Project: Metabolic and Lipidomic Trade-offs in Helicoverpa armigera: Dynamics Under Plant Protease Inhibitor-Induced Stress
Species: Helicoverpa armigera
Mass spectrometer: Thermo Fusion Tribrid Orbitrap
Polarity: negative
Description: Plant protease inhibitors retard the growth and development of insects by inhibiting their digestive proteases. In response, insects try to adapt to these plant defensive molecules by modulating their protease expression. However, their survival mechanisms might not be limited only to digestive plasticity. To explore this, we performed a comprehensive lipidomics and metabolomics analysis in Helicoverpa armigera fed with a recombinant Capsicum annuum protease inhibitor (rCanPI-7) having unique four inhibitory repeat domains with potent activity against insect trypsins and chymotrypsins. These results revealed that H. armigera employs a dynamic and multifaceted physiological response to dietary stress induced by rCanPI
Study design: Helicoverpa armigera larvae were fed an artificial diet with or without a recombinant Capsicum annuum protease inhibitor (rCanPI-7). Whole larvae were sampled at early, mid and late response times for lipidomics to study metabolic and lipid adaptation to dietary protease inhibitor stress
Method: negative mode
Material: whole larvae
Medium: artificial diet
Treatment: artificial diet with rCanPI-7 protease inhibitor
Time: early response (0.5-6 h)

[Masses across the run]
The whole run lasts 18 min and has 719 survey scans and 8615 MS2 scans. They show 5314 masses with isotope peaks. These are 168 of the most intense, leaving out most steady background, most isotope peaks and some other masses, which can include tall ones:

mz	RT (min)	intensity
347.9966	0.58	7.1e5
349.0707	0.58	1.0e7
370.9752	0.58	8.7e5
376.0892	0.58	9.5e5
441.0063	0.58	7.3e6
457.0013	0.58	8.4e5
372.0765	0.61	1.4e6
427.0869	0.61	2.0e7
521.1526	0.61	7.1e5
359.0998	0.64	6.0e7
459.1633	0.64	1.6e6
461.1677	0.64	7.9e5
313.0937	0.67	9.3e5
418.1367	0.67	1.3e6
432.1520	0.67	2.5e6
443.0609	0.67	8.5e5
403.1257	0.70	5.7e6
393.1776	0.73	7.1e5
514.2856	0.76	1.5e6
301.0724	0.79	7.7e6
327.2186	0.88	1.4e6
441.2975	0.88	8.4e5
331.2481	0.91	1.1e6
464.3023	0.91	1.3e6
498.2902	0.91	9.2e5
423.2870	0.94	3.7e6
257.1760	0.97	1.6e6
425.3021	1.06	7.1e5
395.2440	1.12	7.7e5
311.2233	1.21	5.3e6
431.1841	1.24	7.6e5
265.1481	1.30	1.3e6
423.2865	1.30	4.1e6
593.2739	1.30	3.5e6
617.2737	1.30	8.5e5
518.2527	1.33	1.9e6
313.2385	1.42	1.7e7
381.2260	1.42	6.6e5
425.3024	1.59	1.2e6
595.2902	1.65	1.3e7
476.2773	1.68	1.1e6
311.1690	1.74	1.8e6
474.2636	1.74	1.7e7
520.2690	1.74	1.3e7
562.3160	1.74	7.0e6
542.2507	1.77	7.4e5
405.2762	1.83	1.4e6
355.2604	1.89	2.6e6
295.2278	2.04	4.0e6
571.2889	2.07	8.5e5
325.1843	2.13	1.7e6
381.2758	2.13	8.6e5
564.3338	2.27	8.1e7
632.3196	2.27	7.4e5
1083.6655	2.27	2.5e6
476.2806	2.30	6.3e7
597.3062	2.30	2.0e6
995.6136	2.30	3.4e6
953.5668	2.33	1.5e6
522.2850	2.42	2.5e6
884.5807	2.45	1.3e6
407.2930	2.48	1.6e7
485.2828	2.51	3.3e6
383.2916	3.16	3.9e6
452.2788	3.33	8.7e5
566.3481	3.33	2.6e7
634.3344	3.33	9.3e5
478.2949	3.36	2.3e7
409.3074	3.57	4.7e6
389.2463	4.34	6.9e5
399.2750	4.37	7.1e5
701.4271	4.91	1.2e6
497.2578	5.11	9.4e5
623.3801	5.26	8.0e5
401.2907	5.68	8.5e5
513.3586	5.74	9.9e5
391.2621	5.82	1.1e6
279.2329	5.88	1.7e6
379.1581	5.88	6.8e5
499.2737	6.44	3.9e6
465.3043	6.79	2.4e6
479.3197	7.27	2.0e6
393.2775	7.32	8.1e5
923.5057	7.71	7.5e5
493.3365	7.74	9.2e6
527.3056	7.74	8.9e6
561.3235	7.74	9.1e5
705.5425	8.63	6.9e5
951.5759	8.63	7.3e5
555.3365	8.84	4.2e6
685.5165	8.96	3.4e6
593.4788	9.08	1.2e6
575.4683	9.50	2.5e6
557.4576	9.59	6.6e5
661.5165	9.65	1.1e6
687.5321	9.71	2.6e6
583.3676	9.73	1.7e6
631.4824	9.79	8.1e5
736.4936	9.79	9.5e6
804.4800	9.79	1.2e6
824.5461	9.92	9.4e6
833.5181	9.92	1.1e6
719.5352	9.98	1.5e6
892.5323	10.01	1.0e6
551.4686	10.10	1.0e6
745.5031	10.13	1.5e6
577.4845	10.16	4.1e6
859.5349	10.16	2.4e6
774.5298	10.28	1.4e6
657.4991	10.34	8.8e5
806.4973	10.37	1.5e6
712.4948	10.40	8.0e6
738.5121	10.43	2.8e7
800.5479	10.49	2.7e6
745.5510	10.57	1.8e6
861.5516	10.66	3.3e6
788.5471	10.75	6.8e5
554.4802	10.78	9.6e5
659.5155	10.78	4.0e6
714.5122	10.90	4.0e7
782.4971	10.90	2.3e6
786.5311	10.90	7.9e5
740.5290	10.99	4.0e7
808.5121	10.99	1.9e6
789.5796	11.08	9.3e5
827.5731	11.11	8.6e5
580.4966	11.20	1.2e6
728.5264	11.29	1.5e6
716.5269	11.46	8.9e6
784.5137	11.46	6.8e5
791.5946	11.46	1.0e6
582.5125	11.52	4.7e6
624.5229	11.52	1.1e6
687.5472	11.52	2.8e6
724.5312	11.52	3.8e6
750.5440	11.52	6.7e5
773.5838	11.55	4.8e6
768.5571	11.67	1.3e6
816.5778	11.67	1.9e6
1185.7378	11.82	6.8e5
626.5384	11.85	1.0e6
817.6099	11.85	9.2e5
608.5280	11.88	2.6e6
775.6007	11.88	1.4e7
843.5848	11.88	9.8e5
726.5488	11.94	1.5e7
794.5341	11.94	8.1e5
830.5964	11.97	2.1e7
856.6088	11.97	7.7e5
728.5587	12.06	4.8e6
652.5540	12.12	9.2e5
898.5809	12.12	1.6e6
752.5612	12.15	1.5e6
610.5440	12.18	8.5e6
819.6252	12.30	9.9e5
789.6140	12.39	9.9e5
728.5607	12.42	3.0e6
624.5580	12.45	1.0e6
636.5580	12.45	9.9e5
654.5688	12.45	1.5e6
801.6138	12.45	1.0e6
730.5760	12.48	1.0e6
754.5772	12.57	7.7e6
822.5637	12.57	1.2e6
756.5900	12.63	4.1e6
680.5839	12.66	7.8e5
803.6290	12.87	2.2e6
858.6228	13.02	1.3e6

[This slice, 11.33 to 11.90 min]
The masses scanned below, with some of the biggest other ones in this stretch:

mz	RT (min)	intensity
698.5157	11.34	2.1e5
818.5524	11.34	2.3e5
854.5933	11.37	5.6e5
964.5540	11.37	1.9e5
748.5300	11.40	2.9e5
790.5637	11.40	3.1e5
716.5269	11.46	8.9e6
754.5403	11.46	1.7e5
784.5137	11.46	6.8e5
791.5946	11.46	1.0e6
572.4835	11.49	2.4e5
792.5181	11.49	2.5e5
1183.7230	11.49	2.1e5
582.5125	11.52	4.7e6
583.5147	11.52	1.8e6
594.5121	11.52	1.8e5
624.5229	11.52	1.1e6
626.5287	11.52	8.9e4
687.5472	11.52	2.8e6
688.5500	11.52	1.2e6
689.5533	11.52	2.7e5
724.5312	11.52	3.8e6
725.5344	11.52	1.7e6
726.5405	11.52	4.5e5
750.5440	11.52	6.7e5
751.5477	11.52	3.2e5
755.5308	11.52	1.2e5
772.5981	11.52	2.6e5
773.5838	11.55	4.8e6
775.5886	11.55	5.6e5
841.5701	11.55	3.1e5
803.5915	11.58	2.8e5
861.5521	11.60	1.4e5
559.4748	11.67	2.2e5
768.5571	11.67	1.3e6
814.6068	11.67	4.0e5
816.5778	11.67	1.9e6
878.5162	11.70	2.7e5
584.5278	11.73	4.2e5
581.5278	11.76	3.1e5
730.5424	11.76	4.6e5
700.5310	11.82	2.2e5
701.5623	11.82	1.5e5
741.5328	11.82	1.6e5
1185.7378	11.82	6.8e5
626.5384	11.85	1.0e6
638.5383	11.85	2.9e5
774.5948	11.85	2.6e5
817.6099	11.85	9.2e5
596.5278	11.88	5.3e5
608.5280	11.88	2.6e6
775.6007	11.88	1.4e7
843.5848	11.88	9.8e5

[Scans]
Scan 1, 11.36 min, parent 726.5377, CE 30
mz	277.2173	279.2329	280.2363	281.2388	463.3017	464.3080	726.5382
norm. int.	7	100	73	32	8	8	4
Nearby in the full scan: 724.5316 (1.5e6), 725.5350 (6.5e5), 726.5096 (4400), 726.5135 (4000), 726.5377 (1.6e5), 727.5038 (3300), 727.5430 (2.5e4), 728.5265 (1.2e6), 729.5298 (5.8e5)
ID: Tentative composition C41H75NO7P-. What was isolated is the M+2 isotope of that ion.

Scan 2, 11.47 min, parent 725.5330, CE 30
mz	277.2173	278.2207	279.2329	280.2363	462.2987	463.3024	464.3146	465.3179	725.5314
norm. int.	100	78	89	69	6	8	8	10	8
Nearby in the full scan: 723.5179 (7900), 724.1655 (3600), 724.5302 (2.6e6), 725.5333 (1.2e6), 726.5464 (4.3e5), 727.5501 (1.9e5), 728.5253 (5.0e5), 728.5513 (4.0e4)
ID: Probably PE O-36:4, C41H76NO7P, as [M-H]-. What was isolated is the M+1 isotope of that ion. Estimated probability 0.77.

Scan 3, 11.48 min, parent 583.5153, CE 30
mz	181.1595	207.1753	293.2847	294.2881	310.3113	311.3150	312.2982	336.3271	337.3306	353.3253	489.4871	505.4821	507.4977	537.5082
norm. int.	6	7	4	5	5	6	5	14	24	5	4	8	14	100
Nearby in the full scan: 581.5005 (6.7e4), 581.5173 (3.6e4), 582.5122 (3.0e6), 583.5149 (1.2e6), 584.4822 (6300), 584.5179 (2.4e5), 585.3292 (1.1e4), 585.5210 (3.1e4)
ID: Composition C35H68NO5-; not identified further. What was isolated is the M+1 isotope of that ion.

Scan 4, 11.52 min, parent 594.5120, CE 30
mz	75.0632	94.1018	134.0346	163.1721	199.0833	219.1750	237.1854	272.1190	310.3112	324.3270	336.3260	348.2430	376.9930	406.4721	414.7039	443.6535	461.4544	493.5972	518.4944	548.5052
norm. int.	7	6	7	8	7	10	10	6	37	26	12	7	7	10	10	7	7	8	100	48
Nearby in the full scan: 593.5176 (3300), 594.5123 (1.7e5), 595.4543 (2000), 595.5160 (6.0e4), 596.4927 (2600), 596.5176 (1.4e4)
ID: Tentative composition C36H68NO5-. Estimated probability 0.80.
Annotated peaks: 548.5052 C35H66NO3- loss of CH2O2 | 518.4944 C34H64NO2- loss of C2H4O3 | 336.3260 C22H42NO- | 324.3270 C21H42NO- | 310.3112 C20H40NO- | 237.1854 C15H25O2- | 219.1750 C15H23O-

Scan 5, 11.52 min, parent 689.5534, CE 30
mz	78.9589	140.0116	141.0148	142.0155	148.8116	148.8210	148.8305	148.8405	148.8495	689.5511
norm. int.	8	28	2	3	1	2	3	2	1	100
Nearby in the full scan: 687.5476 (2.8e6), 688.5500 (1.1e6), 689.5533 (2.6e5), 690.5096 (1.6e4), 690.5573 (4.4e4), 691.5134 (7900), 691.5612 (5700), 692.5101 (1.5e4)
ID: Probably PE-Cer 36:1;O2, C38H77N2O6P, as [M-H]-. What was isolated is the M+2 isotope of that ion. Estimated probability 0.73.

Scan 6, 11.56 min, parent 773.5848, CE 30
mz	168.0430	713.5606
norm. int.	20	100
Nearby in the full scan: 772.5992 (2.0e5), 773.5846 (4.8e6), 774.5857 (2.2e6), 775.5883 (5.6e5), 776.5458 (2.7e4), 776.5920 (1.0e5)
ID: Likely formula C41H81N2O6P ([M+HCOO]-, ion C42H82N2O8P-). Estimated probability 0.96.
Annotated peaks: 713.5606 C40H78N2O6P- loss of C2H4O2 | 168.0430 C4H11NO4P-

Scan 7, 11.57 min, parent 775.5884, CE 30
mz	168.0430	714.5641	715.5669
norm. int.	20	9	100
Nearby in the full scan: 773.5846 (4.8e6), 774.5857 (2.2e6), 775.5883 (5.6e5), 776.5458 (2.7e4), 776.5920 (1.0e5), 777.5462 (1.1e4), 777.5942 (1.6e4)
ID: A weak lead: SM 36:2;O2, C41H81N2O6P, [M+HCOO]-. What was isolated is the M+2 isotope of that ion. Estimated probability 0.85.

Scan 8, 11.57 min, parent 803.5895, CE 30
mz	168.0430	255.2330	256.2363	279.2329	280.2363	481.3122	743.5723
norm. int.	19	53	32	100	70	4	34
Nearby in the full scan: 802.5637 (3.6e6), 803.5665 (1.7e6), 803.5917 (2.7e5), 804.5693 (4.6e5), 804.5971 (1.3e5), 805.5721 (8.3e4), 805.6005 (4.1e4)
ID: Tentative composition C43H84N2O9P-. Estimated probability 0.61. The spectrum may be mixed.
Annotated peaks: 743.5723 C41H80N2O7P- loss of C2H4O2 | 279.2329 C18H31O2- | 255.2330 C16H31O2- | 168.0430 C4H11NO4P-

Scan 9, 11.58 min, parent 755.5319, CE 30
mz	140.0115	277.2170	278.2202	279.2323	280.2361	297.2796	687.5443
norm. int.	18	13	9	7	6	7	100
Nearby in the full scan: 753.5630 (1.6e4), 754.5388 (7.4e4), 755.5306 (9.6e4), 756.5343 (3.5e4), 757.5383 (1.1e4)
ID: Probably PE-Cer 36:1;O2, C38H77N2O6P, as [M-H+HCOONa]-. This ion alone may not settle the call. Estimated probability 0.78.
Annotated peaks: 297.2796 C19H37O2- | 277.2170 C18H29O2-

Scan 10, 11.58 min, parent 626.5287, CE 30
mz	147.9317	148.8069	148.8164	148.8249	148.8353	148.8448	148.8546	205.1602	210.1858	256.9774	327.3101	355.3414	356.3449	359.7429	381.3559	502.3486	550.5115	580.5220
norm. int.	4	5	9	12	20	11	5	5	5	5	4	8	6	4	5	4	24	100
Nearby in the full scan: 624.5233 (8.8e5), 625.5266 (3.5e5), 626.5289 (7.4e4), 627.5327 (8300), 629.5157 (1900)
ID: Tentative composition C37H70NO6-. What was isolated is the M+2 isotope of that ion.

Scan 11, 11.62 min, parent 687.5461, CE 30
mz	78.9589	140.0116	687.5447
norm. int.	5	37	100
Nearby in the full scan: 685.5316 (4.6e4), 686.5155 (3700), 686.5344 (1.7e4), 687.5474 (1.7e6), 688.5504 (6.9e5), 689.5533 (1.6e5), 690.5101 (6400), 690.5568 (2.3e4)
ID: Likely formula C38H77N2O6P ([M-H]-, ion C38H76N2O6P-). Estimated probability 0.84. Likely class: Organic phosphoric acids and derivatives.
Annotated peaks: 687.5447 C38H76N2O6P- precursor | 140.0116 C2H7NO4P- | 78.9589 O3P-

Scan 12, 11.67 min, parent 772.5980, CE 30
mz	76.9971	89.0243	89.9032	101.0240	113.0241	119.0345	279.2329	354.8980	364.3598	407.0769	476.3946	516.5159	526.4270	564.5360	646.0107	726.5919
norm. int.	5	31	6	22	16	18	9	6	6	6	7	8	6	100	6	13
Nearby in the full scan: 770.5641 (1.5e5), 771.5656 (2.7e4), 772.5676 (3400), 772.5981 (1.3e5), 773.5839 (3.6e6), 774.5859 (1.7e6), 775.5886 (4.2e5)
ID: Composition C43H82NO10-; not identified further. Estimated probability 1.00. Likely class: Sphingolipids.
Annotated peaks: 726.5919 C42H80NO8- loss of CH2O2 | 564.5360 C36H70NO3- | 516.5159 C35H66NO- | 476.3946 C26H54NO6- | 364.3598 C24H46NO- | 279.2329 C18H31O2- | 119.0345 C4H7O4- | 113.0241 C5H5O3- | 101.0240 C4H5O3- | 89.0243 C3H5O3-

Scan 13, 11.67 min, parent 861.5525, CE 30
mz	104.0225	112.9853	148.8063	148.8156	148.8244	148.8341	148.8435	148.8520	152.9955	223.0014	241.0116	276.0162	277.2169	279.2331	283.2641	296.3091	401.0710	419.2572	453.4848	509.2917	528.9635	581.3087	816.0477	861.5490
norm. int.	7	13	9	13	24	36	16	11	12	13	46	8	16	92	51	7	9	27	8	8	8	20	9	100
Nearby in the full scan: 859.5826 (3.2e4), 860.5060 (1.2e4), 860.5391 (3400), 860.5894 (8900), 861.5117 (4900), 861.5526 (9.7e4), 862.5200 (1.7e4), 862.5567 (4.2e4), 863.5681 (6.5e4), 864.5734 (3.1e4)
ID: Fragments are those of a phosphatidylinositol. Mass fits PI 18:0_18:2, C45H83O13P, as [M-H]-.
Annotated peaks: 861.5490 C45H82O13P- precursor | 581.3087 C27H50O11P- | 283.2641 C18H35O2- | 279.2331 C18H31O2- | 277.2169 C18H29O2- | 241.0116 C6H10O8P- | 223.0014 C6H8O7P- | 152.9955 C3H6O5P-

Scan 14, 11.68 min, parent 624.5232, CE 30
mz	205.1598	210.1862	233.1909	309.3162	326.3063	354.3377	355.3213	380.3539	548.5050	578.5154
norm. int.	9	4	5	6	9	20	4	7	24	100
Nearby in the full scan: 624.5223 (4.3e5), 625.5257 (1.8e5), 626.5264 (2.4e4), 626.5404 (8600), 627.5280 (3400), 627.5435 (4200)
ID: Composition C37H70NO6-; not identified further. Estimated probability 0.94. Likely class: Fatty Acyls.
Annotated peaks: 578.5154 C36H68NO4- loss of CH2O2 | 548.5050 C35H66NO3- loss of C2H4O3 | 380.3539 C24H46NO2- | 355.3213 C22H43O3- | 354.3377 C22H44NO2- | 326.3063 C20H40NO2- | 309.3162 C21H41O- | 233.1909 C16H25O- | 210.1862 C13H24NO- | 205.1598 C14H21O-

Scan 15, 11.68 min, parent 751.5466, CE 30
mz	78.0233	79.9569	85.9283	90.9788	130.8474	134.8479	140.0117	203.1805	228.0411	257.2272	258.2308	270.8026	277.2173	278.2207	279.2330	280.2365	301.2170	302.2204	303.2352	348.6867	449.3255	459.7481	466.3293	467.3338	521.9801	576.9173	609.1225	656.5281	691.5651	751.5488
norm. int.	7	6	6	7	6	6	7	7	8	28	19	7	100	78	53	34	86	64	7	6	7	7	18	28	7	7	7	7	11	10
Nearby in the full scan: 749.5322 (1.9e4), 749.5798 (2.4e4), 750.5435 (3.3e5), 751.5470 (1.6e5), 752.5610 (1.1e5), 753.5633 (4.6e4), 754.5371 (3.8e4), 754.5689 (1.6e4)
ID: Probably PE O-38:5, C43H78NO7P, as [M-H]-. What was isolated is the M+1 isotope of that ion. Estimated probability 0.81.

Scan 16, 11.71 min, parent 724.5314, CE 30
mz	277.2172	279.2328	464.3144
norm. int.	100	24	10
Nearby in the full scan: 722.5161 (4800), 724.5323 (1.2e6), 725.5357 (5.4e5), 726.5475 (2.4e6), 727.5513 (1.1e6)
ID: [M-H]- of PE O-36:4, C41H76NO7P. Estimated probability 0.93.
Annotated peaks: 464.3144 C23H47NO6P- | 279.2328 C18H31O2- | 277.2172 C18H29O2-

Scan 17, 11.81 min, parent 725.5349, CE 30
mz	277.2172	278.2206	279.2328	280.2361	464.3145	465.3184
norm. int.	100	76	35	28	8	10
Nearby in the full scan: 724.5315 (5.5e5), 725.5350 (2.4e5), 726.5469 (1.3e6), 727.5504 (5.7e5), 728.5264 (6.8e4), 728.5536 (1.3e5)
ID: Probably PE O-36:4, C41H76NO7P, as [M-H]-. What was isolated is the M+1 isotope of that ion. Estimated probability 0.80.

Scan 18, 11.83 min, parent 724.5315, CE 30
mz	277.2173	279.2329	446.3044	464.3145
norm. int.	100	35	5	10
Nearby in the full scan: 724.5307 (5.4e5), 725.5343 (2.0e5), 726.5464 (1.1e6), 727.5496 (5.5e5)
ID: [M-H]- of PE O-36:4, C41H76NO7P. Estimated probability 0.93.
Annotated peaks: 464.3145 C23H47NO6P- | 446.3044 C23H45NO5P- | 279.2329 C18H31O2- | 277.2173 C18H29O2-

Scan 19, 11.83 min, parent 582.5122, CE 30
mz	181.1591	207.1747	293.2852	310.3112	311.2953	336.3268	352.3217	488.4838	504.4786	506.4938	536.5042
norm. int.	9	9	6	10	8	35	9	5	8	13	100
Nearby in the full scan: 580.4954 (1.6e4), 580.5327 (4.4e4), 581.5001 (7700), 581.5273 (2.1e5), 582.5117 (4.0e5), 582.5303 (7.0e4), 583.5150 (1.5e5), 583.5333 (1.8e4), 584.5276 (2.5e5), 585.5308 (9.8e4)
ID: Composition C35H68NO5-; not identified further. Estimated probability 0.99. Likely class: Sphingolipids.
Annotated peaks: 536.5042 C34H66NO3- loss of CH2O2 | 506.4938 C33H64NO2- loss of C2H4O3 | 504.4786 C33H62NO2- loss of C2H6O3 | 488.4838 C33H62NO- loss of C2H6O4 | 352.3217 C22H42NO2- | 336.3268 C22H42NO- | 311.2953 C20H39O2- | 310.3112 C20H40NO- | 293.2852 C20H37O- | 207.1747 C14H23O- | 181.1591 C12H21O-

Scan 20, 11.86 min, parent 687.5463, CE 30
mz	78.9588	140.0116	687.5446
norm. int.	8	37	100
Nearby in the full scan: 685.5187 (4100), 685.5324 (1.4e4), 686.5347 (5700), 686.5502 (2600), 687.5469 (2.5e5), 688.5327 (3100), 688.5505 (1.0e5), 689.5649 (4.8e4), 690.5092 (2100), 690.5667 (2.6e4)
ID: Likely formula C38H77N2O6P ([M-H]-, ion C38H76N2O6P-). Estimated probability 0.94. Likely class: Organic phosphoric acids and derivatives.
Annotated peaks: 687.5446 C38H76N2O6P- precursor | 140.0116 C2H7NO4P- | 78.9588 O3P-

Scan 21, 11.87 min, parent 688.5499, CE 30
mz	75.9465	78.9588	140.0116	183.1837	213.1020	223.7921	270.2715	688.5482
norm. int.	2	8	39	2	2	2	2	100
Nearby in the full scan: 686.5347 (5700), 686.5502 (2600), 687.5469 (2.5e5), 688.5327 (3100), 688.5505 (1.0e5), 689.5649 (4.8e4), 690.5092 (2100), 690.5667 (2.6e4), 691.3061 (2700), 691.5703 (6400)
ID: Probably PE-Cer 36:1;O2, C38H77N2O6P, as [M-H]-. What was isolated is the M+1 isotope of that ion. Estimated probability 0.86.

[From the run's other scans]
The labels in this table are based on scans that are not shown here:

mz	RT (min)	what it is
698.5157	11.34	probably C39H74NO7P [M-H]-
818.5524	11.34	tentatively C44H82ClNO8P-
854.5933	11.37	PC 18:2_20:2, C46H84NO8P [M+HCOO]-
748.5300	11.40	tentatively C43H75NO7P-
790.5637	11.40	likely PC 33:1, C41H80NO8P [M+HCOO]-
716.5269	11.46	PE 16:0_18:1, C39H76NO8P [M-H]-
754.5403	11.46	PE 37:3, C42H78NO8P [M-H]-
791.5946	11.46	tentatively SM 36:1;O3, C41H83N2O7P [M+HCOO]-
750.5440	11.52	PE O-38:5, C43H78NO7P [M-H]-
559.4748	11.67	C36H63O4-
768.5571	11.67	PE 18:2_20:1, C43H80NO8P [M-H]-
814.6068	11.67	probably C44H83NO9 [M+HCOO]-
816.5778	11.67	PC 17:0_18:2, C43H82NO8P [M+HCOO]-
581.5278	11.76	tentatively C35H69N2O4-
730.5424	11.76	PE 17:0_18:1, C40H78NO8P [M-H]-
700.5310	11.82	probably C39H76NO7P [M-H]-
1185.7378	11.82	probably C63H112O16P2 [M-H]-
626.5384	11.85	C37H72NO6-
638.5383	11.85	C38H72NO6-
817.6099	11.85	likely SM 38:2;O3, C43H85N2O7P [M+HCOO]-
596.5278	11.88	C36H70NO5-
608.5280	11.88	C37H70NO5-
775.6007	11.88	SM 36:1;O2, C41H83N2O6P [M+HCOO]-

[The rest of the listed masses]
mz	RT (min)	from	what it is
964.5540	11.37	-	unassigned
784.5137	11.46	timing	probably [M-H+HCOONa]- of the molecule that gives 716.5269 (PE 16:0_18:1)
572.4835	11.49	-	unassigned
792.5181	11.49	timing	probably [M-H+HCOONa]- of the molecule that gives 724.5312 (PE O-36:4)
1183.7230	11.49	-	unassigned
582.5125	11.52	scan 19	C35H68NO5-
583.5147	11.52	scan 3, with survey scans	probably an isotope peak of 582.5125
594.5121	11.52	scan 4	tentatively C36H68NO5-
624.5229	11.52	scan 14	C37H70NO6-
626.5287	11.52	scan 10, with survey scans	probably an isotope peak of 624.5229
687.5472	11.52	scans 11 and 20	probably C38H77N2O6P [M-H]-
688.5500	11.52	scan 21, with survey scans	probably an isotope peak of 687.5472
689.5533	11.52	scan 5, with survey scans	probably an isotope peak of 687.5472
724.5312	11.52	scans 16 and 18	PE O-36:4, C41H76NO7P [M-H]-
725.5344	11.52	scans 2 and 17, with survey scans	probably an isotope peak of 724.5312
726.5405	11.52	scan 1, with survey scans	probably an isotope peak of 724.5312
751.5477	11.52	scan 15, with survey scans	probably an isotope peak of 750.5440
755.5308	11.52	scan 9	likely PE-Cer 36:1;O2, C38H77N2O6P [M-H+HCOONa]-
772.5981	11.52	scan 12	C43H82NO10-
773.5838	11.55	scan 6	probably C41H81N2O6P [M+HCOO]-
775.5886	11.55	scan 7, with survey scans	probably an isotope peak of 773.5838
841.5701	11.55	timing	probably [M+HCOO+HCOONa]- of the molecule that gives 773.5838 (C41H81N2O6P)
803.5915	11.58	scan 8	tentatively C43H84N2O9P- (the spectrum may be mixed)
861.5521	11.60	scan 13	PI 18:0_18:2, C45H83O13P [M-H]-
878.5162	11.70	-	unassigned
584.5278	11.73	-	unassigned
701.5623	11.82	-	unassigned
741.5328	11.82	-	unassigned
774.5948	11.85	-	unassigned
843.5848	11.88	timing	probably [M+HCOO+HCOONa]- of the molecule that gives 775.6007 (SM 36:1;O2)

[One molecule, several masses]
- At 11.46 min, 2 masses probably come from one molecule, PE 16:0_18:1 (C39H76NO8P): 716.5269 [M-H]- and 784.5137 [M-H+HCOONa]-.
- At 11.52 min, 2 masses probably come from one molecule, PE O-36:4 (C41H76NO7P): 724.5312 [M-H]- and 792.5181 [M-H+HCOONa]-.
- At 11.55 min, 2 masses probably come from one molecule, C41H81N2O6P: 773.5838 [M+HCOO]- and 841.5701 [M+HCOO+HCOONa]-.
- At 11.88 min, 2 masses probably come from one molecule, SM 36:1;O2 (C41H83N2O6P): 775.6007 [M+HCOO]- and 843.5848 [M+HCOO+HCOONa]-.